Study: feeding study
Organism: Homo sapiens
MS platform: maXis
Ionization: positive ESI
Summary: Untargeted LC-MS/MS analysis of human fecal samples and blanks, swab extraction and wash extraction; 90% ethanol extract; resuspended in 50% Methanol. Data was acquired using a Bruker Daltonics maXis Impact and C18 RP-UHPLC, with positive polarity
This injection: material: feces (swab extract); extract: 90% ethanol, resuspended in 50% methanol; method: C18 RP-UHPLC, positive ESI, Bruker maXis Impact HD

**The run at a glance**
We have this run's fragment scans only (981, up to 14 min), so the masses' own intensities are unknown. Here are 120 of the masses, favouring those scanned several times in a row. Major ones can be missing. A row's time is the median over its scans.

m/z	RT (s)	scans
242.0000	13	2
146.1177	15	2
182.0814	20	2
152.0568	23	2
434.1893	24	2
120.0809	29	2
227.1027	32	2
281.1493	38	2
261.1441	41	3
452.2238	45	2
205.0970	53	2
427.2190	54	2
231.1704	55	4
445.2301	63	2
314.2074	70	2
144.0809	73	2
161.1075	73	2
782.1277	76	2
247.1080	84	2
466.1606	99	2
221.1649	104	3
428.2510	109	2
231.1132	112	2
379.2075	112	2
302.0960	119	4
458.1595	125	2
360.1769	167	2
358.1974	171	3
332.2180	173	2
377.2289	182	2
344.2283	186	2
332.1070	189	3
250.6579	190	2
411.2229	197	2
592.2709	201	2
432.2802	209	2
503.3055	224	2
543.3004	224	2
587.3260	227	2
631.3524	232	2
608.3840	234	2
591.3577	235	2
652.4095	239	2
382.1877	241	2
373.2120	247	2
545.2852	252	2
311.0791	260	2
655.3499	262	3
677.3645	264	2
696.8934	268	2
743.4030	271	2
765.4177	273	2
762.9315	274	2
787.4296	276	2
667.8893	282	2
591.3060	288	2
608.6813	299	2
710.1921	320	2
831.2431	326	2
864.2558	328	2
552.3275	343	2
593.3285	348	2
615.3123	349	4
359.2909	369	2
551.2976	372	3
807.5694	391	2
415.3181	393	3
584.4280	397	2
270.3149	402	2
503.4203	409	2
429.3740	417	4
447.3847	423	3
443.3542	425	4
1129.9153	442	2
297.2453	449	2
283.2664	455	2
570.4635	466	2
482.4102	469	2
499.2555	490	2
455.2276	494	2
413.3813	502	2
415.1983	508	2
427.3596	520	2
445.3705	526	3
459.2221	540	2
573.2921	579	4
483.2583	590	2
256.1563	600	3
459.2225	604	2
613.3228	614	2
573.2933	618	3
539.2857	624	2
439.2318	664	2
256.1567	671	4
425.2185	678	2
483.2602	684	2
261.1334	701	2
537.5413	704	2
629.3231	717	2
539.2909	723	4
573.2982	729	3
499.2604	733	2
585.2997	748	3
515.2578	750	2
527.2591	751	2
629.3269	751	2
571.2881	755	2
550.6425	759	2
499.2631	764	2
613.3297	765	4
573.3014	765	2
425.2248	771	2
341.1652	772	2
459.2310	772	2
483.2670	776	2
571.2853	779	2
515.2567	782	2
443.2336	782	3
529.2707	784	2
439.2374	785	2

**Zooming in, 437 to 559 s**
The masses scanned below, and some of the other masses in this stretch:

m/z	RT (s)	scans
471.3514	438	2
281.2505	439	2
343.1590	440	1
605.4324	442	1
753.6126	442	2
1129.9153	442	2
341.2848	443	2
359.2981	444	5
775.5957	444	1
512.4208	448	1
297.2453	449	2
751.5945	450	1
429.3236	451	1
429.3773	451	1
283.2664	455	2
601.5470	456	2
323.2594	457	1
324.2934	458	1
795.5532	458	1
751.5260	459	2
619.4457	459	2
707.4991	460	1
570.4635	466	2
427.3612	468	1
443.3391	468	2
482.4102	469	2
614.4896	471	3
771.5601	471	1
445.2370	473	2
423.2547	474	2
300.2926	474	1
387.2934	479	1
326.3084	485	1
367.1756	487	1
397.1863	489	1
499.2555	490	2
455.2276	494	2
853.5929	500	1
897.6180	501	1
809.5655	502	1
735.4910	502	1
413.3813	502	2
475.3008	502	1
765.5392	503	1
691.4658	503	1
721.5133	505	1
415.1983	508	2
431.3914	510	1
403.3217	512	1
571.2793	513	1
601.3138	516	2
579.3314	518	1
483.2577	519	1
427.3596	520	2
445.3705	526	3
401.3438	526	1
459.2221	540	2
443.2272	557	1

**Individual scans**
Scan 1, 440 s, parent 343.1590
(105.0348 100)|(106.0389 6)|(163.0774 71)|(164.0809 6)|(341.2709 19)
Formula candidates: C18H23N4OS+, score 0.20. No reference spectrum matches.

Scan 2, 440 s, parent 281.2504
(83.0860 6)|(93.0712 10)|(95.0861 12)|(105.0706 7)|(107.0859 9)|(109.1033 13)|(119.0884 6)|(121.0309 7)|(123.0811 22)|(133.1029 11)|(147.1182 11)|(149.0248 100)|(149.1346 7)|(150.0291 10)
Low-mass fragments fit 123.0811 C8H11O+, 93.0712 C7H9+. No confident formula. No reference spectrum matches.

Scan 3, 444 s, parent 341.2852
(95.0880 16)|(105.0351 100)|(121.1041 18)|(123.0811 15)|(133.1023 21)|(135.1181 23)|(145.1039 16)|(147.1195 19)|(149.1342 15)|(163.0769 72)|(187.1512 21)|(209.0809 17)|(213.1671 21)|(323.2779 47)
Ion formula C24H37O+; adduct and structure open. A better scan would help confirm this.

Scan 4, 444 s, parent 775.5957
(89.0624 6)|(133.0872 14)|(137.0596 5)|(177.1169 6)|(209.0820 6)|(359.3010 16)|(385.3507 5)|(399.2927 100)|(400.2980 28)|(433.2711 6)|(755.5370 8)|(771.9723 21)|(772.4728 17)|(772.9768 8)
Tentative composition C42H84N2O8P+. (p = 0.66).
Annotated peaks: 137.0596 C8H9O2+ | 209.0820 C11H13O4+ | 433.2711 C22H42O6P+

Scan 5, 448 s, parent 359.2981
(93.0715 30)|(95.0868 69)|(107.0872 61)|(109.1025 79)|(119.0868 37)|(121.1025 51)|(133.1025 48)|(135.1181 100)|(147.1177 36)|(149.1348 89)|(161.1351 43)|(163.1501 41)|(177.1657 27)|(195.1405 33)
Low-mass fragments fit 147.1177 C11H15+, 135.1181 C10H15+, 121.1025 C9H13+, 119.0868 C9H11+, 95.0868 C7H11+. No confident formula. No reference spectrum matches.

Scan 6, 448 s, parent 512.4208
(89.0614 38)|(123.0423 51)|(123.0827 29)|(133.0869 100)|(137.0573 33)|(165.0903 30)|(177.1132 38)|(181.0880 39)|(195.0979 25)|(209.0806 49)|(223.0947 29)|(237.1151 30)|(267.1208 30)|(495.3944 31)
Losses from the precursor: NH3 to 495.3944. No confident formula. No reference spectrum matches.

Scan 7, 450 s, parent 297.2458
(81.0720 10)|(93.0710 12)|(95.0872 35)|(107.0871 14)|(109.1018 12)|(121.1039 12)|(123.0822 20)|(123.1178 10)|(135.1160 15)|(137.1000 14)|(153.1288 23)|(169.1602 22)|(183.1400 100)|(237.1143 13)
Low-mass fragments fit 123.1178 C9H15+, 93.0710 C7H9+. No confident formula. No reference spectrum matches.

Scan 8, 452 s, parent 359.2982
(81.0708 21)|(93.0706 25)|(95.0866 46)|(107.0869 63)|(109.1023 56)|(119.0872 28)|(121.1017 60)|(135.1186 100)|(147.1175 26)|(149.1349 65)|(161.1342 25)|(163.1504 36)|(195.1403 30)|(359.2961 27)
Low-mass fragments fit 147.1175 C11H15+, 121.1017 C9H13+, 109.1023 C8H13+, 95.0866 C7H11+, 93.0706 C7H9+, 81.0708 C6H9+. No confident formula. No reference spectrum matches.

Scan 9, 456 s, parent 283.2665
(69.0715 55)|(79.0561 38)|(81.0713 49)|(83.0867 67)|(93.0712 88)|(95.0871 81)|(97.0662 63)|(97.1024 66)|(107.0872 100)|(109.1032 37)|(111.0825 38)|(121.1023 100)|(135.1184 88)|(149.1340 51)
Low-mass fragments fit 97.1024 C7H13+, 83.0867 C6H11+. No confident formula. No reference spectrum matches.

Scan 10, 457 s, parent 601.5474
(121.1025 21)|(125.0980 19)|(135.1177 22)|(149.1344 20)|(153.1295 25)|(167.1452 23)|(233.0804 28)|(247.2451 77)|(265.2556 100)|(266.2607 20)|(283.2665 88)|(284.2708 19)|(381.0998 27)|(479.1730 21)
Low-mass fragments fit 135.1177 C10H15+. No confident formula. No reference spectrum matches.

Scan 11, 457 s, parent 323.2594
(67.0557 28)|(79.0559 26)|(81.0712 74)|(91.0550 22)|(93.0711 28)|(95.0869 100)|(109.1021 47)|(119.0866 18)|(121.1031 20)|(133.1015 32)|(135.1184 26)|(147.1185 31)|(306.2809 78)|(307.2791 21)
Low-mass fragments fit 133.1015 C10H13+, 119.0866 C9H11+, 109.1021 C8H13+, 93.0711 C7H9+, 91.0550 C7H7+, 81.0712 C6H9+. No confident formula. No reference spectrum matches.

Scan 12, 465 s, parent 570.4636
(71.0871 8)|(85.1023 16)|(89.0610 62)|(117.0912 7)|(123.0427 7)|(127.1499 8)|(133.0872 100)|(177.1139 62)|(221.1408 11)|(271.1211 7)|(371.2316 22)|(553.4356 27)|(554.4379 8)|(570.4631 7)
Ion formula C29H64NO9+; adduct and structure open. (p = 0.97). Class: Organooxygen compounds.
Annotated peaks: 85.1023 C6H13+ | 89.0610 C4H9O2+ | 117.0912 C6H13O2+ | 123.0427 C7H7O2+ | 133.0872 C6H13O3+ | 570.4631 precursor

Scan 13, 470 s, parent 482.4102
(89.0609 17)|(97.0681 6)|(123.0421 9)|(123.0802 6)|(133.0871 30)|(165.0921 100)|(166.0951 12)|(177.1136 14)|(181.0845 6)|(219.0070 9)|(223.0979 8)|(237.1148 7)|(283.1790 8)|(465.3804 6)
Low-mass fragments fit 89.0609 C4H9O2+. No confident formula. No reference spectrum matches.

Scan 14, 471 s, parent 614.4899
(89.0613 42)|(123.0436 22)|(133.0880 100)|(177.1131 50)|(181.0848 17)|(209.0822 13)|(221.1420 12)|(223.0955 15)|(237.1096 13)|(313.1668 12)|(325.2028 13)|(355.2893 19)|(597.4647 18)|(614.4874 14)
Losses from the precursor: NH3 to 597.4647. No confident formula. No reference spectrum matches.

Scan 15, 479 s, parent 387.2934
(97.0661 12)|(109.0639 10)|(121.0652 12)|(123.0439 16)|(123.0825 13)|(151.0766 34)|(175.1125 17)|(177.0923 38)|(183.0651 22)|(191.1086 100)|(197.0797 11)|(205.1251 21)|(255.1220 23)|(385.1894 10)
Low-mass fragments fit 151.0766 C9H11O2+, 97.0661 C6H9O+. Formula candidates: C22H43O3S+, score 0.48. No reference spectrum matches.

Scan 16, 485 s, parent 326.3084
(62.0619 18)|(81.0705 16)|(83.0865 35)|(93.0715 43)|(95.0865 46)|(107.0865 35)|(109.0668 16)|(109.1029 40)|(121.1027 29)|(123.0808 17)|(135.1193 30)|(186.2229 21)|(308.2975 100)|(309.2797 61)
Losses from the precursor: H2O to 308.2975. Low-mass fragments fit 107.0865 C8H11+, 95.0865 C7H11+, 83.0865 C6H11+, 81.0705 C6H9+. No confident formula. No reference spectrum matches.

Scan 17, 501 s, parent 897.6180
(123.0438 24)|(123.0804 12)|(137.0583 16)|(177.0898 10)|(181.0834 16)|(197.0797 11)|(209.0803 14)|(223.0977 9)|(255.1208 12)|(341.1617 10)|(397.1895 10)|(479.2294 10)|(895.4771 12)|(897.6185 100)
No confident formula. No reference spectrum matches.

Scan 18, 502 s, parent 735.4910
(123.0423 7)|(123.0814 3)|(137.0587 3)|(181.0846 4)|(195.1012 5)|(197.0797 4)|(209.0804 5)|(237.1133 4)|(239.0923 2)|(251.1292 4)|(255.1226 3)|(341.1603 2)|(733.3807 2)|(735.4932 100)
Low-mass fragments fit 123.0814 C8H11O+. No confident formula. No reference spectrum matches.

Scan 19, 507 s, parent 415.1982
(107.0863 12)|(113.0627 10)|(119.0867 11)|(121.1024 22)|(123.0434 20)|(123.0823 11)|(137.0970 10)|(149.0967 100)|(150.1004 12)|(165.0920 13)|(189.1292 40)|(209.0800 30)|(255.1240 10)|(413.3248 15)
Low-mass fragments fit 137.0970 C9H13O+, 121.1024 C9H13+, 119.0867 C9H11+, 107.0863 C8H11+. No confident formula. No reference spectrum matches.

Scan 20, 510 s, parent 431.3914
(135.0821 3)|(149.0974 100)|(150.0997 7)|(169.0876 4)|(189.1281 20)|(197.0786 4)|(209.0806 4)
Formula candidates: C29H51O2+, score 0.82. The first would be C29H50O2 as [M+H]+. Assuming C29H51O2+: assigned ions: 189.1281 C13H17O+, 149.0974 C10H13O+. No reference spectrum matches.

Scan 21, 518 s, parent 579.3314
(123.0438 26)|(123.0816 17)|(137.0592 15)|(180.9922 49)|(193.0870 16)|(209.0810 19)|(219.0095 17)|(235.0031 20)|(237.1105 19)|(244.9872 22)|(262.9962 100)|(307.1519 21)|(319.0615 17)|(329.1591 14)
Tentative composition C28H52O10P+. Another ion of the same compound would help confirm this. (p = 0.56).
Annotated peaks: 123.0438 C7H7O2+ | 123.0816 C8H11O+ | 137.0592 C8H9O2+ | 193.0870 C11H13O3+ | 209.0810 C11H13O4+ | 237.1105 C13H17O4+ | 307.1519 C17H23O5+ | 329.1591 C16H25O7+

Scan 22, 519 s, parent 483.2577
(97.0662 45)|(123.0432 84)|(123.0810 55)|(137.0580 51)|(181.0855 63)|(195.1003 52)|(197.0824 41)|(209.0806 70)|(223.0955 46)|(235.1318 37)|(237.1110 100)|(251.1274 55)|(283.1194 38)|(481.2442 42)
No confident formula. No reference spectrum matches.

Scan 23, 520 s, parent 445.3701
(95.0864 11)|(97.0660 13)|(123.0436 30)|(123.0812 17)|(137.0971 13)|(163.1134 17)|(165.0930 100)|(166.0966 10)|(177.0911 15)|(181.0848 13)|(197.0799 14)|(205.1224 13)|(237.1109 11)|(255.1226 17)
Ion formula C29H49O3+; adduct and structure open. A better scan would help confirm this. Much of the strong signal is not assigned to this ion.

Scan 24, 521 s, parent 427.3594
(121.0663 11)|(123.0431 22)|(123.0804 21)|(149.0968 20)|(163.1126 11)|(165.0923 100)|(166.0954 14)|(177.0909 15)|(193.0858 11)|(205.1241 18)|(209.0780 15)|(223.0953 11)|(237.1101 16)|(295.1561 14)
Tentative composition C29H47O2+. A better scan would help confirm this. (p = 0.87).
Annotated peaks: 123.0431 C7H7O2+ | 123.0804 C8H11O+ | 149.0968 C10H13O+ | 163.1126 C11H15O+ | 165.0923 C10H13O2+ | 177.0909 C11H13O2+
Structure candidates for C29H46O2 [M+H]+, most likely first: 0.37 CC(C)=CCCC(C)=CCCC(C)CCCC1(C)CCc2c(C)c(O)c(C)c(C)c2O1 | 0.03 CC(C)=CCCC(C)=CCCC(C)=CCCC(C)CCc1c(C)c(O)c(C)c(C)c1O | 0.60 none of these

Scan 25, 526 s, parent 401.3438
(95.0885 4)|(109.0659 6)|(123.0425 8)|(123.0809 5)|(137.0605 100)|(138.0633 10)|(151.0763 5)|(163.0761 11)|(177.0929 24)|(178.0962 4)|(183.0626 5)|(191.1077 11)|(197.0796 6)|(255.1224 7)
Low-mass fragments fit 109.0659 C7H9O+. Formula candidates: C27H45O2+, score 0.31. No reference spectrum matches.

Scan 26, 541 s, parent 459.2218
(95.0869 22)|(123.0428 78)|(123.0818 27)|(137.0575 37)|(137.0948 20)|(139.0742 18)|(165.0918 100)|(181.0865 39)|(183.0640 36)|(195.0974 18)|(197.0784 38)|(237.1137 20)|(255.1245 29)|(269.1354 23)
No confident formula. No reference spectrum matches.

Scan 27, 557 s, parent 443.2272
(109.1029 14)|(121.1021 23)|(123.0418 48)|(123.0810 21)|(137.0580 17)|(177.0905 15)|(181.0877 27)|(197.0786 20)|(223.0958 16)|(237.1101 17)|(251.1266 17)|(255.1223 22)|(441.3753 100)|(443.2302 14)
Tentative composition C20H36NaO9+. A better scan would help confirm this. (p = 0.57).
Annotated peaks: 121.1021 C9H13+ | 123.0418 C5H8NaO2+ | 123.0810 C8H11O+ | 137.0580 C6H10NaO2+ | 177.0905 C11H13O2+ | 197.0786 C8H14NaO4+ | 237.1101 C11H18NaO4+ | 251.1266 C12H20NaO4+ loss of C8H16O5 | 443.2302 precursor

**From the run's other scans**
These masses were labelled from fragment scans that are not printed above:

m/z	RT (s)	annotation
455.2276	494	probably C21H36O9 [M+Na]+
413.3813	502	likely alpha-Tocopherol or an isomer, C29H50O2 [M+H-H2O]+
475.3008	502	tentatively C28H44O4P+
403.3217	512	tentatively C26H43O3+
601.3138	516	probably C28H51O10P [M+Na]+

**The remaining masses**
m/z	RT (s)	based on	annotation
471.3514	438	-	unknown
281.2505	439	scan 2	unknown
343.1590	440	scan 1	unknown
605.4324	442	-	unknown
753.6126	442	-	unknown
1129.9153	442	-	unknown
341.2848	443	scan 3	probably C24H37O+
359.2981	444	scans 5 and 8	unknown
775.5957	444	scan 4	tentatively C42H84N2O8P+
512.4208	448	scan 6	unknown
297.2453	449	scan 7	unknown
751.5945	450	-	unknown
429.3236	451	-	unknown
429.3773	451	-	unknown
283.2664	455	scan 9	unknown
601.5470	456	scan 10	unknown
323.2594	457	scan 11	unknown
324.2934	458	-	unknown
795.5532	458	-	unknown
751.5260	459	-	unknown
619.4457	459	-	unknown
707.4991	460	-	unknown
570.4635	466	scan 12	C29H64NO9+
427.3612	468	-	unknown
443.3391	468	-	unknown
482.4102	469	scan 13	unknown
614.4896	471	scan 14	unknown
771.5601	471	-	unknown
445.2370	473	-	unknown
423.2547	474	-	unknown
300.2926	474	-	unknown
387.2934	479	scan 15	unknown
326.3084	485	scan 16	unknown
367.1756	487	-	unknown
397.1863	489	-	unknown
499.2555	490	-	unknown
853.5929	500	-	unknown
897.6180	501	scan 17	unknown
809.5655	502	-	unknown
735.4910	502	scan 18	unknown
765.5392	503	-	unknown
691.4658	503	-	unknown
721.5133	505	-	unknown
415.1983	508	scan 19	unknown
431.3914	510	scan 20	unknown
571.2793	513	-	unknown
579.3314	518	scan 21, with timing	probably [M+H]+ of the molecule that gives 601.3138 (C28H51O10P)
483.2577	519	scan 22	unknown
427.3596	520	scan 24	tentatively C29H47O2+
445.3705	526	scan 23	probably C29H49O3+ (the spectrum may be mixed)
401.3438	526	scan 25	unknown
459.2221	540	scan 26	unknown
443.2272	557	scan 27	tentatively C20H36NaO9+

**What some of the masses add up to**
- At 516 s, 2 masses probably come from one molecule, C28H51O10P: 601.3138 [M+Na]+ and 579.3314 [M+H]+.